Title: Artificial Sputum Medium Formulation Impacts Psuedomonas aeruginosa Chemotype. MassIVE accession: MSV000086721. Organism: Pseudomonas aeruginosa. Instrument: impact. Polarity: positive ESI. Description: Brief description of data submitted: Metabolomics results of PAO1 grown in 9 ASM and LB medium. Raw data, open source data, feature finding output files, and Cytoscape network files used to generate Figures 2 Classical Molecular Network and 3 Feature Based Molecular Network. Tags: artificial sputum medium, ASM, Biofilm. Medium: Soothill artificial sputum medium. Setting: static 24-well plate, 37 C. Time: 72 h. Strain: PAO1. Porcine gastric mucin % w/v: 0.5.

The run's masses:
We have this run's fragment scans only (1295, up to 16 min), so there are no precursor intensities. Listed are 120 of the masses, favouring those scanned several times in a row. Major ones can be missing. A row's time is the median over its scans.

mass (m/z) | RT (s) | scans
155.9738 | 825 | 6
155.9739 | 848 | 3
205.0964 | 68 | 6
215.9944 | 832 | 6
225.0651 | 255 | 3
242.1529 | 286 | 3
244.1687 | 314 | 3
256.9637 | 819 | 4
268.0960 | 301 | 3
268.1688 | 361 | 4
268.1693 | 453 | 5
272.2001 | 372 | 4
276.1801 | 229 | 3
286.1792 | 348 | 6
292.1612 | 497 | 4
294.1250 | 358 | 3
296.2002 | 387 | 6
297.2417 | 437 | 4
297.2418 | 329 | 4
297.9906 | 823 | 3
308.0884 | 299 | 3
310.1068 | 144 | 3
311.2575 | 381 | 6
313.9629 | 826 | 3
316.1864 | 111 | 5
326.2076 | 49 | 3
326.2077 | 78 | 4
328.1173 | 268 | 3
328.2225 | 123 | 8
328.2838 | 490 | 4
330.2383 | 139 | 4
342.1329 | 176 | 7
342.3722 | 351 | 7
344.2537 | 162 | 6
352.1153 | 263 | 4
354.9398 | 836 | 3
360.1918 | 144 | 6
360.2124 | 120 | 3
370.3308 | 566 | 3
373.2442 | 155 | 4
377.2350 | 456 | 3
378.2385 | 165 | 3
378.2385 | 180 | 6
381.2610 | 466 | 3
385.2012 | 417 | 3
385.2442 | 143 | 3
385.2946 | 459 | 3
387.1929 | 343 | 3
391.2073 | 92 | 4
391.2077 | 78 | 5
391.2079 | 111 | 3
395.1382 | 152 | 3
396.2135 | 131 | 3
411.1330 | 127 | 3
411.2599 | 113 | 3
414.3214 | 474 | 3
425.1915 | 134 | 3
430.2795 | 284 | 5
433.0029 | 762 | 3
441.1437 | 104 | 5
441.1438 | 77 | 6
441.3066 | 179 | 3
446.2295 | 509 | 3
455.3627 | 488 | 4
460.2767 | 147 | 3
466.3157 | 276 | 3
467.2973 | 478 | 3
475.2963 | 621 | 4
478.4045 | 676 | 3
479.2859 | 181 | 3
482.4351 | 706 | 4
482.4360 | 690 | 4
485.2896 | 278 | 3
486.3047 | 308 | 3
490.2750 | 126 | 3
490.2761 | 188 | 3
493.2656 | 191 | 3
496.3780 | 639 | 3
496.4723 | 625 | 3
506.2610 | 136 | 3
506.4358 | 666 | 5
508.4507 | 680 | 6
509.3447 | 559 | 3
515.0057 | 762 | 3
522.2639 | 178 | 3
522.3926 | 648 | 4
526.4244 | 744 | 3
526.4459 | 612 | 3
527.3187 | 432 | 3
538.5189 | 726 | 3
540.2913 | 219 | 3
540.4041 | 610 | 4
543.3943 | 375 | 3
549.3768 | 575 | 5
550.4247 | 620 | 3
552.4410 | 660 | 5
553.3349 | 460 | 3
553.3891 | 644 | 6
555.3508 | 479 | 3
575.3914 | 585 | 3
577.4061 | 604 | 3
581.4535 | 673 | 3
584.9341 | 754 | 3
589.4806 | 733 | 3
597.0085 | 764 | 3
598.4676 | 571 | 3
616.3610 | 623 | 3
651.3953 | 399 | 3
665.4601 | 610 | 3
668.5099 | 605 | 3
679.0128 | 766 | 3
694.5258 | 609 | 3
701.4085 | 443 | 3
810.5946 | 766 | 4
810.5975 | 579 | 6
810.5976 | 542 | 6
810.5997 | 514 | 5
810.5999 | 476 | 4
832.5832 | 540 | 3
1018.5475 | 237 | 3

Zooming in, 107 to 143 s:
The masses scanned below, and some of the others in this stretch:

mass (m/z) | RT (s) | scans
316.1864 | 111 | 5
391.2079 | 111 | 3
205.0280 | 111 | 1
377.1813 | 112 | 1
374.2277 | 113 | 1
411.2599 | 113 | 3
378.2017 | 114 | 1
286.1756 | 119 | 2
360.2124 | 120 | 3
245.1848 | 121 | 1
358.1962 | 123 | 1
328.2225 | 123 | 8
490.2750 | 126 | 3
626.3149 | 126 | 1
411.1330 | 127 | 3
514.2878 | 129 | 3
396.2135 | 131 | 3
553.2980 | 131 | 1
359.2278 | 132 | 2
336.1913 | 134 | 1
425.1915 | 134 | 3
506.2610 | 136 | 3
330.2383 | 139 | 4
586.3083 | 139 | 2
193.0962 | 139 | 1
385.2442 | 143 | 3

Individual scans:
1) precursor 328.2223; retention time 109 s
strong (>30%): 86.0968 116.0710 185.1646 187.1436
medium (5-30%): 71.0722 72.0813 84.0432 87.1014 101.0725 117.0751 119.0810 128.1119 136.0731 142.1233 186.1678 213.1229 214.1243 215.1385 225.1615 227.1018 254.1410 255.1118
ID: Likely formula C16H29N3O4 ([M+H]+, ion C16H30N3O4+).
Assigned peaks: m/z 72.0813 C4H10N+; m/z 84.0432 C4H6NO+; m/z 86.0968 C5H12N+; m/z 116.0710 C5H10NO2+; m/z 119.0810 C4H11N2O2+; m/z 142.1233 C8H16NO+; m/z 185.1646 C10H21N2O+; m/z 187.1436 C9H19N2O2+; m/z 213.1229 C10H17N2O3+; m/z 215.1385 C10H19N2O3+; m/z 227.1018 C10H15N2O4+
Candidates for C16H29N3O4 [M+H]+, with the chance of each: 0.06 Leu-Val-Pro, CC(C)CC(N)C(=O)NC(C(=O)N1CCCC1C(=O)O)C(C)C; 0.05 Ile-Val-Pro, CCC(C)C(N)C(=O)NC(C(=O)N1CCCC1C(=O)O)C(C)C; 0.03 Val-Ile-Pro, CCC(C)C(NC(=O)C(N)C(C)C)C(=O)N1CCCC1C(=O)O; 0.86 something else

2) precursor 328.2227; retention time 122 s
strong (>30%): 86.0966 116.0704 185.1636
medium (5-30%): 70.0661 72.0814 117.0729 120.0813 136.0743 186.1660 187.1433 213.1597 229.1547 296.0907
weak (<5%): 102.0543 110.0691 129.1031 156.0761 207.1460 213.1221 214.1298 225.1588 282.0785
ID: Likely formula C16H29N3O4 ([M+H]+, ion C16H30N3O4+). Likely class: Carboxylic acids and derivatives.
Assigned peaks: m/z 72.0814 C4H10N+; m/z 86.0966 C5H12N+; m/z 116.0704 C5H10NO2+; m/z 120.0813 C8H10N+; m/z 136.0743 C8H10NO+; m/z 185.1636 C10H21N2O+; m/z 187.1433 C9H19N2O2+; m/z 213.1597 C11H21N2O2+; m/z 225.1588 C12H21N2O2+; m/z 229.1547 C11H21N2O3+
Candidates for C16H29N3O4 [M+H]+, with the chance of each: 0.10 Ile-Val-Pro, CCC(C)C(N)C(=O)NC(C(=O)N1CCCC1C(=O)O)C(C)C; 0.08 Val-Ile-Pro, CCC(C)C(NC(=O)C(N)C(C)C)C(=O)N1CCCC1C(=O)O; 0.06 Leu-Val-Pro, CC(C)CC(N)C(=O)NC(C(=O)N1CCCC1C(=O)O)C(C)C; 0.04 Val-Leu-Pro, CC(C)CC(NC(=O)C(N)C(C)C)C(=O)N1CCCC1C(=O)O; 0.72 something else

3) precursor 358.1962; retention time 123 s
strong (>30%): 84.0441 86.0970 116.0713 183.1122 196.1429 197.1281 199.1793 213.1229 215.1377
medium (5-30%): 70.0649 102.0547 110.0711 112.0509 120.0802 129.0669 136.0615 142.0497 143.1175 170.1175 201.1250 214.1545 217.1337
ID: Likely formula C16H27N3O6 ([M+H]+, ion C16H28N3O6+).
Assigned peaks: m/z 70.0649 C4H8N+; m/z 84.0441 C4H6NO+; m/z 86.0970 C5H12N+; m/z 102.0547 C4H8NO2+; m/z 110.0711 C5H8N3+; m/z 112.0509 C4H6N3O+; m/z 116.0713 C5H10NO2+; m/z 120.0802 C8H10N+; m/z 142.0497 C6H8NO3+; m/z 143.1175 C7H15N2O+; m/z 170.1175 C9H16NO2+; m/z 183.1122 C9H15N2O2+; m/z 196.1429 C10H18N3O+; m/z 197.1281 C10H17N2O2+; m/z 199.1793 C11H23N2O+; m/z 213.1229 C10H17N2O3+; m/z 214.1545 C10H20N3O2+; m/z 215.1377 C10H19N2O3+; m/z 217.1337 C13H17N2O+
Candidates for C16H27N3O6 [M+H]+, with the chance of each: 0.14 Leu-Glu-Pro, CC(C)CC(N)C(=O)NC(CCC(=O)O)C(=O)N1CCCC1C(=O)O; 0.13 Glu-Leu-Pro, CC(C)CC(NC(=O)C(N)CCC(=O)O)C(=O)N1CCCC1C(=O)O; 0.09 Ile-Glu-Pro, CCC(C)C(N)C(=O)NC(CCC(=O)O)C(=O)N1CCCC1C(=O)O; 0.08 Glu-Ile-Pro, CCC(C)C(NC(=O)C(N)CCC(=O)O)C(=O)N1CCCC1C(=O)O; 0.56 something else

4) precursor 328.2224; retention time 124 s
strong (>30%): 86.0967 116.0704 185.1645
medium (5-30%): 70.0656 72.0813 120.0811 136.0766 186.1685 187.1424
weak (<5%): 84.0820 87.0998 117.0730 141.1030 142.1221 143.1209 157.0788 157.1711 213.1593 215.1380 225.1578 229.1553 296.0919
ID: Likely formula C16H29N3O4 ([M+H]+, ion C16H30N3O4+). Likely class: Carboxylic acids and derivatives.
Assigned peaks: m/z 70.0656 C4H8N+; m/z 72.0813 C4H10N+; m/z 86.0967 C5H12N+; m/z 116.0704 C5H10NO2+; m/z 120.0811 C8H10N+; m/z 185.1645 C10H21N2O+; m/z 187.1424 C9H19N2O2+
Candidates for C16H29N3O4 [M+H]+, with the chance of each: 0.10 Ile-Val-Pro, CCC(C)C(N)C(=O)NC(C(=O)N1CCCC1C(=O)O)C(C)C; 0.08 Val-Ile-Pro, CCC(C)C(NC(=O)C(N)C(C)C)C(=O)N1CCCC1C(=O)O; 0.06 Leu-Val-Pro, CC(C)CC(N)C(=O)NC(C(=O)N1CCCC1C(=O)O)C(C)C; 0.04 Val-Leu-Pro, CC(C)CC(NC(=O)C(N)C(C)C)C(=O)N1CCCC1C(=O)O; 0.72 something else

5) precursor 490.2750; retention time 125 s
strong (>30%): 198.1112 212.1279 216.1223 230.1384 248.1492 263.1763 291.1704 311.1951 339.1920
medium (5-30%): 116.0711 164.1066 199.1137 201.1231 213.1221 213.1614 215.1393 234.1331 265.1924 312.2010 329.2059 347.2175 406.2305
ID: Likely formula C22H39N3O9 ([M+H]+, ion C22H40N3O9+). Likely class: Carboxylic acids and derivatives.
Assigned peaks: m/z 116.0711 C5H10NO2+; m/z 164.1066 C10H14NO+; m/z 198.1112 C10H16NO3+; m/z 201.1231 C9H17N2O3+; m/z 212.1279 C11H18NO3+; m/z 213.1221 C10H17N2O3+; m/z 215.1393 C10H19N2O3+; m/z 216.1223 C10H18NO4+; m/z 230.1384 C11H20NO4+; m/z 234.1331 C10H20NO5+; m/z 248.1492 C11H22NO5+; m/z 263.1763 C15H23N2O2+; m/z 311.1951 C16H27N2O4+; m/z 329.2059 C16H29N2O5+; m/z 339.1920 C17H27N2O5+; m/z 347.2175 C16H31N2O6+

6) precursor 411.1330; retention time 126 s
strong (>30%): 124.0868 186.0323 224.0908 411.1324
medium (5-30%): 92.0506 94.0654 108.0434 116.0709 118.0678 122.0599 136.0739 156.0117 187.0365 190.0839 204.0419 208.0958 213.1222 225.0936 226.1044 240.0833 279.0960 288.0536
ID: Likely formula C17H22N4O6S ([M+H]+, ion C17H23N4O6S+).
Assigned peaks: m/z 94.0654 C6H8N+; m/z 108.0434 C6H6NO+; m/z 116.0709 C5H10NO2+; m/z 118.0678 C5H12NS+; m/z 122.0599 C7H8NO+; m/z 124.0868 C6H10N3+; m/z 136.0739 C6H8N4+•; m/z 156.0117 C6H6NO2S+; m/z 208.0958 C11H14NO3+; m/z 213.1222 C10H17N2O3+; m/z 224.0908 C11H14NO4+; m/z 226.1044 C9H14N4O3+•; m/z 240.0833 C15H14NS+; m/z 279.0960 C13H15N2O5+; m/z 288.0536 C11H14NO6S+; m/z 411.1324 precursor
Candidates for C17H22N4O6S [M+H]+, with the chance of each: 0.17 Cc1cc(C)nc(NS(=O)(=O)c2ccc(NC3OCC(O)C(O)C3O)cc2)n1 (in silico); 0.83 something else

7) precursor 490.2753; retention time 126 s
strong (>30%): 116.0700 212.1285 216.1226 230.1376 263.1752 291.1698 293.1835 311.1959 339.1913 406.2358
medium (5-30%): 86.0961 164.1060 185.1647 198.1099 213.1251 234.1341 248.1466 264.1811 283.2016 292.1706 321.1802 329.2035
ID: Likely formula C22H39N3O9 ([M+H]+, ion C22H40N3O9+). Likely class: Carboxylic acids and derivatives.
Assigned peaks: m/z 86.0961 C5H12N+; m/z 116.0700 C5H10NO2+; m/z 164.1060 C10H14NO+; m/z 185.1647 C10H21N2O+; m/z 212.1285 C11H18NO3+; m/z 213.1251 C13H15N3+•; m/z 216.1226 C10H18NO4+; m/z 230.1376 C11H20NO4+; m/z 234.1341 C10H20NO5+; m/z 263.1752 C15H23N2O2+; m/z 283.2016 C15H27N2O3+; m/z 293.1835 C16H25N2O3+; m/z 311.1959 C16H27N2O4+; m/z 339.1913 C17H27N2O5+

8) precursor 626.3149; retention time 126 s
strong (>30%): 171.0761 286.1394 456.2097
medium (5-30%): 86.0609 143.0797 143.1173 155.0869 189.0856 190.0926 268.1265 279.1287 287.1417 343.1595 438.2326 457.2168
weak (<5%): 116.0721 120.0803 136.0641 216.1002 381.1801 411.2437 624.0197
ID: Ion formula probably C27H44N7O10+.
Assigned peaks: m/z 86.0609 C4H8NO+; m/z 120.0803 C8H10N+; m/z 143.1173 C7H15N2O+; m/z 171.0761 C7H11N2O3+; m/z 189.0856 C7H13N2O4+; m/z 190.0926 C5H12N5O3+; m/z 279.1287 C9H19N4O6+; m/z 411.2437 C16H35N4O8+; m/z 457.2168 C21H33N2O9+

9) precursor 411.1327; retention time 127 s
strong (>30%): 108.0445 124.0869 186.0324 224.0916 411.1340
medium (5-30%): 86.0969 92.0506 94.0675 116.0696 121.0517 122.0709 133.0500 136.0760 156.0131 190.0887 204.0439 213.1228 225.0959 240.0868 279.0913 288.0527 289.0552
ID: Likely formula C17H22N4O6S ([M+H]+, ion C17H23N4O6S+).
Assigned peaks: m/z 86.0969 C5H12N+; m/z 108.0445 C6H6NO+; m/z 116.0696 C5H10NO2+; m/z 122.0709 C6H8N3+; m/z 124.0869 C6H10N3+; m/z 136.0760 C8H10NO+; m/z 190.0887 C8H16NO2S+; m/z 213.1228 C10H17N2O3+; m/z 224.0916 C11H14NO4+; m/z 240.0868 C11H14NO5+; m/z 279.0913 C12H15N4O2S+; m/z 288.0527 C11H14NO6S+; m/z 411.1340 precursor
Candidates for C17H22N4O6S [M+H]+, with the chance of each: 0.16 Cc1cc(C)nc(NS(=O)(=O)c2ccc(NC3OCC(O)C(O)C3O)cc2)n1 (in silico); 0.04 Cc1cc(C)nc(NS(=O)(=O)c2ccc(NC3OC(CO)C(O)C3O)cc2)n1 (in silico); 0.80 something else

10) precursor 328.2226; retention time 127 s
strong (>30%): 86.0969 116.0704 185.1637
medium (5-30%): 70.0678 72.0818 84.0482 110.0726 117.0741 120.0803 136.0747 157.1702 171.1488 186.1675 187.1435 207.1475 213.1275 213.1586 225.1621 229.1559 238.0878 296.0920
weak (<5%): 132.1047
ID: Likely formula C16H29N3O4 ([M+H]+, ion C16H30N3O4+). Likely class: Carboxylic acids and derivatives.
Assigned peaks: m/z 86.0969 C5H12N+; m/z 116.0704 C5H10NO2+; m/z 120.0803 C8H10N+; m/z 136.0747 C8H10NO+; m/z 157.1702 C9H21N2+; m/z 171.1488 C9H19N2O+; m/z 185.1637 C10H21N2O+; m/z 187.1435 C9H19N2O2+; m/z 207.1475 C12H19N2O+; m/z 213.1275 C15H17O+; m/z 213.1586 C11H21N2O2+
Candidates for C16H29N3O4 [M+H]+, with the chance of each: 0.10 Ile-Val-Pro, CCC(C)C(N)C(=O)NC(C(=O)N1CCCC1C(=O)O)C(C)C; 0.08 Val-Ile-Pro, CCC(C)C(NC(=O)C(N)C(C)C)C(=O)N1CCCC1C(=O)O; 0.06 Leu-Val-Pro, CC(C)CC(N)C(=O)NC(C(=O)N1CCCC1C(=O)O)C(C)C; 0.04 Val-Leu-Pro, CC(C)CC(NC(=O)C(N)C(C)C)C(=O)N1CCCC1C(=O)O; 0.72 something else

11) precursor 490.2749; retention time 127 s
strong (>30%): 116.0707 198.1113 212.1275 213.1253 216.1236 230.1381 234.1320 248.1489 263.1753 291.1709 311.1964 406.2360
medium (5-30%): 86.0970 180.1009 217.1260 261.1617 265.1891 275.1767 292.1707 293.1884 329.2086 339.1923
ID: Likely formula C22H39N3O9 ([M+H]+, ion C22H40N3O9+). Likely class: Carboxylic acids and derivatives.
Assigned peaks: m/z 86.0970 C5H12N+; m/z 116.0707 C5H10NO2+; m/z 180.1009 C10H14NO2+; m/z 198.1113 C10H16NO3+; m/z 212.1275 C11H18NO3+; m/z 213.1253 C13H15N3+•; m/z 216.1236 C10H18NO4+; m/z 230.1381 C11H20NO4+; m/z 234.1320 C10H20NO5+; m/z 248.1489 C11H22NO5+; m/z 261.1617 C20H21+; m/z 263.1753 C15H23N2O2+; m/z 265.1891 C15H25N2O2+; m/z 293.1884 C21H25O+; m/z 311.1964 C16H27N2O4+; m/z 339.1923 C17H27N2O5+

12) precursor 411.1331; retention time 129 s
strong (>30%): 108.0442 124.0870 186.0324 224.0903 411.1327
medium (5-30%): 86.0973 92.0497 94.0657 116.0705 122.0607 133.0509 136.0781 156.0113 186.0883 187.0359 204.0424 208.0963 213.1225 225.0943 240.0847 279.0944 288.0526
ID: Likely formula C17H22N4O6S ([M+H]+, ion C17H23N4O6S+).
Assigned peaks: m/z 92.0497 C6H6N+; m/z 94.0657 C6H8N+; m/z 108.0442 C6H6NO+; m/z 116.0705 C5H10NO2+; m/z 122.0607 C7H8NO+; m/z 124.0870 C6H10N3+; m/z 133.0509 C6H5N4+; m/z 136.0781 C5H14NOS+; m/z 156.0113 C6H6NO2S+; m/z 208.0963 C11H14NO3+; m/z 213.1225 C10H17N2O3+; m/z 224.0903 C11H14NO4+; m/z 288.0526 C11H14NO6S+; m/z 411.1327 precursor
Candidates for C17H22N4O6S [M+H]+, with the chance of each: 0.17 Cc1cc(C)nc(NS(=O)(=O)c2ccc(NC3OCC(O)C(O)C3O)cc2)n1 (in silico); 0.83 something else

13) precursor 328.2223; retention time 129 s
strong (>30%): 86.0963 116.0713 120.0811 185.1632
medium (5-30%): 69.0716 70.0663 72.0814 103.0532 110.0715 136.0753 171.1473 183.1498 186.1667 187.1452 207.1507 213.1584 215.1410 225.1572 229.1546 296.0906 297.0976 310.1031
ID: Likely formula C16H29N3O4 ([M+H]+, ion C16H30N3O4+). Likely class: Carboxylic acids and derivatives.
Assigned peaks: m/z 72.0814 C4H10N+; m/z 86.0963 C5H12N+; m/z 103.0532 C8H7+; m/z 110.0715 C5H8N3+; m/z 116.0713 C5H10NO2+; m/z 120.0811 C8H10N+; m/z 136.0753 C8H10NO+; m/z 183.1498 C10H19N2O+; m/z 185.1632 C10H21N2O+; m/z 213.1584 C11H21N2O2+; m/z 229.1546 C11H21N2O3+
Candidates for C16H29N3O4 [M+H]+, with the chance of each: 0.07 Leu-Val-Pro, CC(C)CC(N)C(=O)NC(C(=O)N1CCCC1C(=O)O)C(C)C; 0.05 Val-Leu-Pro, CC(C)CC(NC(=O)C(N)C(C)C)C(=O)N1CCCC1C(=O)O; 0.04 Ile-Val-Pro, CCC(C)C(N)C(=O)NC(C(=O)N1CCCC1C(=O)O)C(C)C; 0.84 something else

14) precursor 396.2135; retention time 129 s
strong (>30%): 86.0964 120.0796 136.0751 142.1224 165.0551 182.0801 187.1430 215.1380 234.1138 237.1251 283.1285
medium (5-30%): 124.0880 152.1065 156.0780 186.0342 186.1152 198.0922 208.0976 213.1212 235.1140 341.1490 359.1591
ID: Tentatively Thr-Leu-Tyr, CC(C)CC(NC(=O)C(N)C(C)O)C(=O)NC(Cc1ccc(O)cc1)C(=O)O or a related isomer (C19H29N3O6, [M+H]+). Likely class: Polypeptides.
Assigned peaks: m/z 86.0964 C5H12N+; m/z 120.0796 C8H10N+; m/z 136.0751 C8H10NO+; m/z 142.1224 C8H16NO+; m/z 152.1065 C9H14NO+; m/z 165.0551 C9H9O3+; m/z 182.0801 C9H12NO3+; m/z 186.1152 C12H14N2+•; m/z 187.1430 C9H19N2O2+; m/z 208.0976 C11H14NO3+; m/z 215.1380 C10H19N2O3+; m/z 234.1138 C16H14N2+•; m/z 283.1285 C13H19N2O5+

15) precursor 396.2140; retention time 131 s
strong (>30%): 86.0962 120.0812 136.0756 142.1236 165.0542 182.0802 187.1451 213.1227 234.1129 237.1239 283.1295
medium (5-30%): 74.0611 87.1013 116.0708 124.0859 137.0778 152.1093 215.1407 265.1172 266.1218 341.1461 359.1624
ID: Tentatively Thr-Leu-Tyr, CC(C)CC(NC(=O)C(N)C(C)O)C(=O)NC(Cc1ccc(O)cc1)C(=O)O or a related isomer (C19H29N3O6, [M+H]+). Likely class: Polypeptides.
Assigned peaks: m/z 86.0962 C5H12N+; m/z 116.0708 C5H10NO2+; m/z 120.0812 C8H10N+; m/z 124.0859 C6H10N3+; m/z 136.0756 C8H10NO+; m/z 165.0542 C9H9O3+; m/z 182.0802 C9H12NO3+; m/z 213.1227 C10H17N2O3+; m/z 215.1407 C13H17N3+•; m/z 234.1129 C13H16NO3+; m/z 237.1239 C12H17N2O3+; m/z 265.1172 C13H17N2O4+; m/z 283.1295 C13H19N2O5+

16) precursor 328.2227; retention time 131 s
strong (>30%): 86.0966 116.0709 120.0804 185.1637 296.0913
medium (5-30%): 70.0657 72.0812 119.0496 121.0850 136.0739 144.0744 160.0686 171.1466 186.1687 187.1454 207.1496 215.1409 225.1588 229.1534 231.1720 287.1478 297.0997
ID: Tentatively Leu-Val-Pro, CC(C)CC(N)C(=O)NC(C(=O)N1CCCC1C(=O)O)C(C)C or a related isomer (C16H29N3O4, [M+H]+). A better scan would help confirm this.
Assigned peaks: m/z 70.0657 C4H8N+; m/z 72.0812 C4H10N+; m/z 86.0966 C5H12N+; m/z 116.0709 C5H10NO2+; m/z 119.0496 C8H7O+; m/z 120.0804 C8H10N+; m/z 185.1637 C10H21N2O+; m/z 207.1496 C12H19N2O+; m/z 215.1409 C13H17N3+•; m/z 225.1588 C12H21N2O2+; m/z 229.1534 C11H21N2O3+; m/z 231.1720 C14H21N3+•
Candidates for C16H29N3O4 [M+H]+, with the chance of each: 0.05 Leu-Val-Pro, CC(C)CC(N)C(=O)NC(C(=O)N1CCCC1C(=O)O)C(C)C; 0.05 Val-Leu-Pro, CC(C)CC(NC(=O)C(N)C(C)C)C(=O)N1CCCC1C(=O)O; 0.05 Ile-Val-Pro, CCC(C)C(N)C(=O)NC(C(=O)N1CCCC1C(=O)O)C(C)C; 0.04 Val-Ile-Pro, CCC(C)C(NC(=O)C(N)C(C)C)C(=O)N1CCCC1C(=O)O; 0.81 something else

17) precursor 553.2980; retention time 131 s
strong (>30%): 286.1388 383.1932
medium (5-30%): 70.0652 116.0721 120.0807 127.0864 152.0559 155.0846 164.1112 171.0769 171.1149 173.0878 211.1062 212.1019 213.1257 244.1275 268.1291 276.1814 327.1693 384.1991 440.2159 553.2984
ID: Likely formula C25H40N6O8 ([M+H]+, ion C25H41N6O8+).
Assigned peaks: m/z 70.0652 C4H8N+; m/z 120.0807 C8H10N+; m/z 127.0864 C6H11N2O+; m/z 155.0846 C12H11+; m/z 171.0769 C7H11N2O3+; m/z 211.1062 C10H15N2O3+; m/z 212.1019 C9H14N3O3+; m/z 244.1275 C10H18N3O4+; m/z 268.1291 C12H18N3O4+; m/z 286.1388 C12H20N3O5+; m/z 327.1693 C19H23N2O3+; m/z 440.2159 C24H30N3O5+; m/z 553.2984 precursor
Candidates for C25H40N6O8 [M+H]+, with the chance of each: 0.07 CC(C)CC(N)C(=O)NCC(=O)N1CCCC1C(=O)N1CC(O)CC1C(=O)NCC(=O)N1CCCC1C(=O)O (in silico); 0.03 CCC(C)C(N)C(=O)NCC(=O)N1CCCC1C(=O)N1CC(O)CC1C(=O)NCC(=O)N1CCCC1C(=O)O (in silico); 0.90 something else

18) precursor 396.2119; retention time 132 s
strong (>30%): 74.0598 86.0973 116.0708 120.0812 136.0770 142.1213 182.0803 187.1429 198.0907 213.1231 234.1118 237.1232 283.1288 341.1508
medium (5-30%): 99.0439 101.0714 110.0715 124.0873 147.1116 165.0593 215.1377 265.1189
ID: Tentatively Thr-Leu-Tyr, CC(C)CC(NC(=O)C(N)C(C)O)C(=O)NC(Cc1ccc(O)cc1)C(=O)O or a related isomer (C19H29N3O6, [M+H]+). Likely class: Polypeptides.
Assigned peaks: m/z 74.0598 C3H8NO+; m/z 99.0439 C5H7O2+; m/z 101.0714 C4H9N2O+; m/z 110.0715 C5H8N3+; m/z 116.0708 C5H10NO2+; m/z 120.0812 C8H10N+; m/z 124.0873 C6H10N3+; m/z 142.1213 C8H16NO+; m/z 147.1116 C6H15N2O2+; m/z 182.0803 C9H12NO3+; m/z 187.1429 C9H19N2O2+; m/z 198.0907 C13H12NO+; m/z 213.1231 C10H17N2O3+; m/z 215.1377 C10H19N2O3+; m/z 234.1118 C13H16NO3+; m/z 237.1232 C12H17N2O3+; m/z 265.1189 C13H17N2O4+; m/z 283.1288 C13H19N2O5+

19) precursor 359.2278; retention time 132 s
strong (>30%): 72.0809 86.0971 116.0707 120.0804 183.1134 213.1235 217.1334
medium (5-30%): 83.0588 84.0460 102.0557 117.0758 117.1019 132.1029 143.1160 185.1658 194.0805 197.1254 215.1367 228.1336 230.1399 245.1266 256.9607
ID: Likely formula C16H30N4O5 ([M+H]+, ion C16H31N4O5+).
Assigned peaks: m/z 72.0809 C4H10N+; m/z 86.0971 C5H12N+; m/z 102.0557 C4H8NO2+; m/z 116.0707 C5H10NO2+; m/z 117.1019 C5H13N2O+; m/z 120.0804 C8H10N+; m/z 183.1134 C9H15N2O2+; m/z 194.0805 C10H12NO3+; m/z 213.1235 C10H17N2O3+; m/z 217.1334 C13H17N2O+; m/z 228.1336 C10H18N3O3+; m/z 230.1399 C14H18N2O+•; m/z 245.1266 C14H17N2O2+

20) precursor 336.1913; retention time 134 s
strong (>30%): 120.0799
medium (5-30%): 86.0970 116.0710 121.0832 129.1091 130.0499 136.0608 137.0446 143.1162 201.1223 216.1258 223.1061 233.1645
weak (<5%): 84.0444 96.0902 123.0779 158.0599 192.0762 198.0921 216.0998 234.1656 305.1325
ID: Tentatively Phe-Leu-Gly, CC(C)CC(NC(=O)C(N)Cc1ccccc1)C(=O)NCC(=O)O or a related isomer (C17H25N3O4, [M+H]+). A better scan would help confirm this.
Assigned peaks: m/z 84.0444 C4H6NO+; m/z 86.0970 C5H12N+; m/z 116.0710 C5H10NO2+; m/z 120.0799 C8H10N+; m/z 130.0499 C5H8NO3+; m/z 136.0608 C4H10NO4+; m/z 158.0599 C10H8NO+; m/z 192.0762 C9H10N3O2+; m/z 201.1223 C9H17N2O3+; m/z 223.1061 C11H15N2O3+; m/z 233.1645 C14H21N2O+

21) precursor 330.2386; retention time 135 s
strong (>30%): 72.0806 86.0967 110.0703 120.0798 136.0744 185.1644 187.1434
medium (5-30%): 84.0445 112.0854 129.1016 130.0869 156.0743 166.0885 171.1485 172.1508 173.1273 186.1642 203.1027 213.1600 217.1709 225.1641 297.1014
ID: Likely formula C16H31N3O4 ([M+H]+, ion C16H32N3O4+). A better scan would help confirm this.
Assigned peaks: m/z 72.0806 C4H10N+; m/z 84.0445 C4H6NO+; m/z 86.0967 C5H12N+; m/z 110.0703 C5H8N3+; m/z 120.0798 C8H10N+; m/z 129.1016 C6H13N2O+; m/z 130.0869 C6H12NO2+; m/z 136.0744 C8H10NO+; m/z 171.1485 C9H19N2O+; m/z 173.1273 C8H17N2O2+; m/z 185.1644 C10H21N2O+; m/z 187.1434 C9H19N2O2+; m/z 203.1027 C8H15N2O4+; m/z 213.1600 C11H21N2O2+
Candidates for C16H31N3O4 [M+H]+, with the chance of each: 0.07 Leu-Val-Val, CC(C)CC(N)C(=O)NC(C(=O)NC(C(=O)O)C(C)C)C(C)C; 0.04 Ile-Val-Val, CCC(C)C(N)C(=O)NC(C(=O)NC(C(=O)O)C(C)C)C(C)C; 0.03 Val-Val-Ile, CCC(C)C(NC(=O)C(NC(=O)C(N)C(C)C)C(C)C)C(=O)O; 0.86 something else

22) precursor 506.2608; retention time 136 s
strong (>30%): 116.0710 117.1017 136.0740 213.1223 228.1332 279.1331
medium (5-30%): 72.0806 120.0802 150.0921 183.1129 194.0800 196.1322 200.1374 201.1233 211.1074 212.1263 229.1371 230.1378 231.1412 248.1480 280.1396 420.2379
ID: Likely formula C24H35N5O7 ([M+H]+, ion C24H36N5O7+).
Assigned peaks: m/z 72.0806 C4H10N+; m/z 116.0710 C5H10NO2+; m/z 117.1017 C5H13N2O+; m/z 120.0802 C8H10N+; m/z 136.0740 C6H8N4+•; m/z 183.1129 C9H15N2O2+; m/z 194.0800 C10H12NO3+; m/z 196.1322 C11H18NO2+; m/z 201.1233 C9H17N2O3+; m/z 211.1074 C10H15N2O3+; m/z 213.1223 C10H17N2O3+; m/z 228.1332 C10H18N3O3+; m/z 248.1480 C11H22NO5+; m/z 279.1331 C14H19N2O4+
Candidates for C24H35N5O7 [M+H]+, with the chance of each: 0.22 CC(C)C(N)C(=O)NC(CCC(N)=O)C(=O)NC(Cc1ccc(O)cc1)C(=O)N1CCCC1C(=O)O (in silico); 0.78 something else

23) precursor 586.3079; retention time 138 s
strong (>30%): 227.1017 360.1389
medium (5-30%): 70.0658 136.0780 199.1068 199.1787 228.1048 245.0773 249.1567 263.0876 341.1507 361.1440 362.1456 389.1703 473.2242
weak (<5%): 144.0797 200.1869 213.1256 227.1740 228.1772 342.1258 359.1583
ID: Ion formula probably C26H44N5O10+. This spectrum alone may not be enough to confirm it.
Assigned peaks: m/z 70.0658 C4H8N+; m/z 199.1068 C9H15N2O3+; m/z 200.1869 C9H22N5+; m/z 227.1017 C10H15N2O4+; m/z 245.0773 C9H13N2O6+; m/z 263.0876 C9H15N2O7+; m/z 360.1389 C14H22N3O8+

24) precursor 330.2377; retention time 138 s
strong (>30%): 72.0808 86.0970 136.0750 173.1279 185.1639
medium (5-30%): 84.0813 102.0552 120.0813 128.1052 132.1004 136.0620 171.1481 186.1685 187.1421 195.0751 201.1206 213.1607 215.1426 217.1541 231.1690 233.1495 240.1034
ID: Likely formula C16H31N3O4 ([M+H]+, ion C16H32N3O4+).
Assigned peaks: m/z 72.0808 C4H10N+; m/z 84.0813 C5H10N+; m/z 86.0970 C5H12N+; m/z 102.0552 C4H8NO2+; m/z 120.0813 C8H10N+; m/z 136.0620 C7H8N2O+•; m/z 136.0750 C8H10NO+; m/z 171.1481 C9H19N2O+; m/z 173.1279 C8H17N2O2+; m/z 185.1639 C10H21N2O+; m/z 215.1426 C15H19O+; m/z 217.1541 C10H21N2O3+; m/z 231.1690 C11H23N2O3+; m/z 233.1495 C10H21N2O4+
Candidates for C16H31N3O4 [M+H]+, with the chance of each: 0.08 Leu-Val-Val, CC(C)CC(N)C(=O)NC(C(=O)NC(C(=O)O)C(C)C)C(C)C; 0.04 Ile-Val-Val, CCC(C)C(N)C(=O)NC(C(=O)NC(C(=O)O)C(C)C)C(C)C; 0.04 Val-Val-Ile, CCC(C)C(NC(=O)C(NC(=O)C(N)C(C)C)C(C)C)C(=O)O; 0.04 Val-Leu-Val, CC(C)CC(NC(=O)C(N)C(C)C)C(=O)NC(C(=O)O)C(C)C; 0.04 Val-Ile-Val, CCC(C)C(NC(=O)C(N)C(C)C)C(=O)NC(C(=O)O)C(C)C; 0.76 something else

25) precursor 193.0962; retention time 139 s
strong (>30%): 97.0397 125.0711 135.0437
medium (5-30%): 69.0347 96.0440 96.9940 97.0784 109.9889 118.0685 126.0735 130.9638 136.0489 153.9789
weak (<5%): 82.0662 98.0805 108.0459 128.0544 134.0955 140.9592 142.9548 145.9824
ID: Likely formula C10H12N2O2 ([M+H]+, ion C10H13N2O2+). A better scan would help confirm this.
Assigned peaks: m/z 96.0440 C5H6NO+; m/z 97.0397 C4H5N2O+; m/z 125.0711 C6H9N2O+; m/z 134.0955 C9H12N+; m/z 135.0437 C8H7O2+

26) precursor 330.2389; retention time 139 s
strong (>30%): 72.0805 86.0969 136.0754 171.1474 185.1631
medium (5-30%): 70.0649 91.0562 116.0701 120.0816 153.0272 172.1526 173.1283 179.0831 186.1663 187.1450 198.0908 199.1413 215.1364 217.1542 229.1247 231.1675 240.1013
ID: Composition C16H32N3O4+; not identified further. A better scan would help confirm this.

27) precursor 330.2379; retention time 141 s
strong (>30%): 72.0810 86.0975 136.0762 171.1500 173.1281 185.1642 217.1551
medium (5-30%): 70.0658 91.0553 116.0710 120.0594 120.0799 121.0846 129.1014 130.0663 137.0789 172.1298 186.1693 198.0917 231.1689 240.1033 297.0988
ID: Likely formula C16H31N3O4 ([M+H]+, ion C16H32N3O4+).
Assigned peaks: m/z 70.0658 C4H8N+; m/z 72.0810 C4H10N+; m/z 116.0710 C5H10NO2+; m/z 120.0799 C8H10N+; m/z 129.1014 C6H13N2O+; m/z 136.0762 C8H10NO+; m/z 173.1281 C8H17N2O2+; m/z 185.1642 C10H21N2O+; m/z 217.1551 C10H21N2O3+; m/z 231.1689 C11H23N2O3+
Candidates for C16H31N3O4 [M+H]+, with the chance of each: 0.09 Leu-Val-Val, CC(C)CC(N)C(=O)NC(C(=O)NC(C(=O)O)C(C)C)C(C)C; 0.04 Ile-Val-Val, CCC(C)C(N)C(=O)NC(C(=O)NC(C(=O)O)C(C)C)C(C)C; 0.04 Val-Val-Ile, CCC(C)C(NC(=O)C(NC(=O)C(N)C(C)C)C(C)C)C(=O)O; 0.83 something else

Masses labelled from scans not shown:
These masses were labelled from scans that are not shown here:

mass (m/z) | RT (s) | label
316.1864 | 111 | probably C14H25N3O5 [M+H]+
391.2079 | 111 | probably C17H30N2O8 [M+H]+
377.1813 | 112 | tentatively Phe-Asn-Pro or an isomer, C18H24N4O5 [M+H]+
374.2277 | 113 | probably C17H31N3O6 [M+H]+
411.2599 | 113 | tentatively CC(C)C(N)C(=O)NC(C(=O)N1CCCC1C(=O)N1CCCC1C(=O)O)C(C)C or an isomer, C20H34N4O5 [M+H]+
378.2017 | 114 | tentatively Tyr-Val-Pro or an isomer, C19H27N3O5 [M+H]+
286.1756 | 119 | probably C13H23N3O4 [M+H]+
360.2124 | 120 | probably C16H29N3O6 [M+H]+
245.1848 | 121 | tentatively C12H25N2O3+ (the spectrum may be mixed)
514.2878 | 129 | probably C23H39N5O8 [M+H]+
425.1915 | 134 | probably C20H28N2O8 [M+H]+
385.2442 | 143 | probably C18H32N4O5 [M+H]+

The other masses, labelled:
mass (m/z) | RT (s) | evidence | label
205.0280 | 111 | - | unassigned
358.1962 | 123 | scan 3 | probably C16H27N3O6 [M+H]+
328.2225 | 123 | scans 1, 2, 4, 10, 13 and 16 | tentatively Leu-Val-Pro or an isomer, C16H29N3O4 [M+H]+
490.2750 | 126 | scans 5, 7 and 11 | probably C22H39N3O9 [M+H]+
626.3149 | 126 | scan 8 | tentatively C27H44N7O10+
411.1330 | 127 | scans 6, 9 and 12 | probably C17H22N4O6S [M+H]+
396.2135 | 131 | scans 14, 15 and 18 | tentatively Thr-Leu-Tyr or an isomer, C19H29N3O6 [M+H]+
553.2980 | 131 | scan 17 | probably C25H40N6O8 [M+H]+
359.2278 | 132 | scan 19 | probably C16H30N4O5 [M+H]+
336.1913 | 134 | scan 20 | tentatively Phe-Leu-Gly or an isomer, C17H25N3O4 [M+H]+
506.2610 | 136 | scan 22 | probably C24H35N5O7 [M+H]+
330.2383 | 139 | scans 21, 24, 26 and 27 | probably C16H31N3O4 [M+H]+
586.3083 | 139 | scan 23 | tentatively C26H44N5O10+
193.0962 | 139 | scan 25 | probably C10H12N2O2 [M+H]+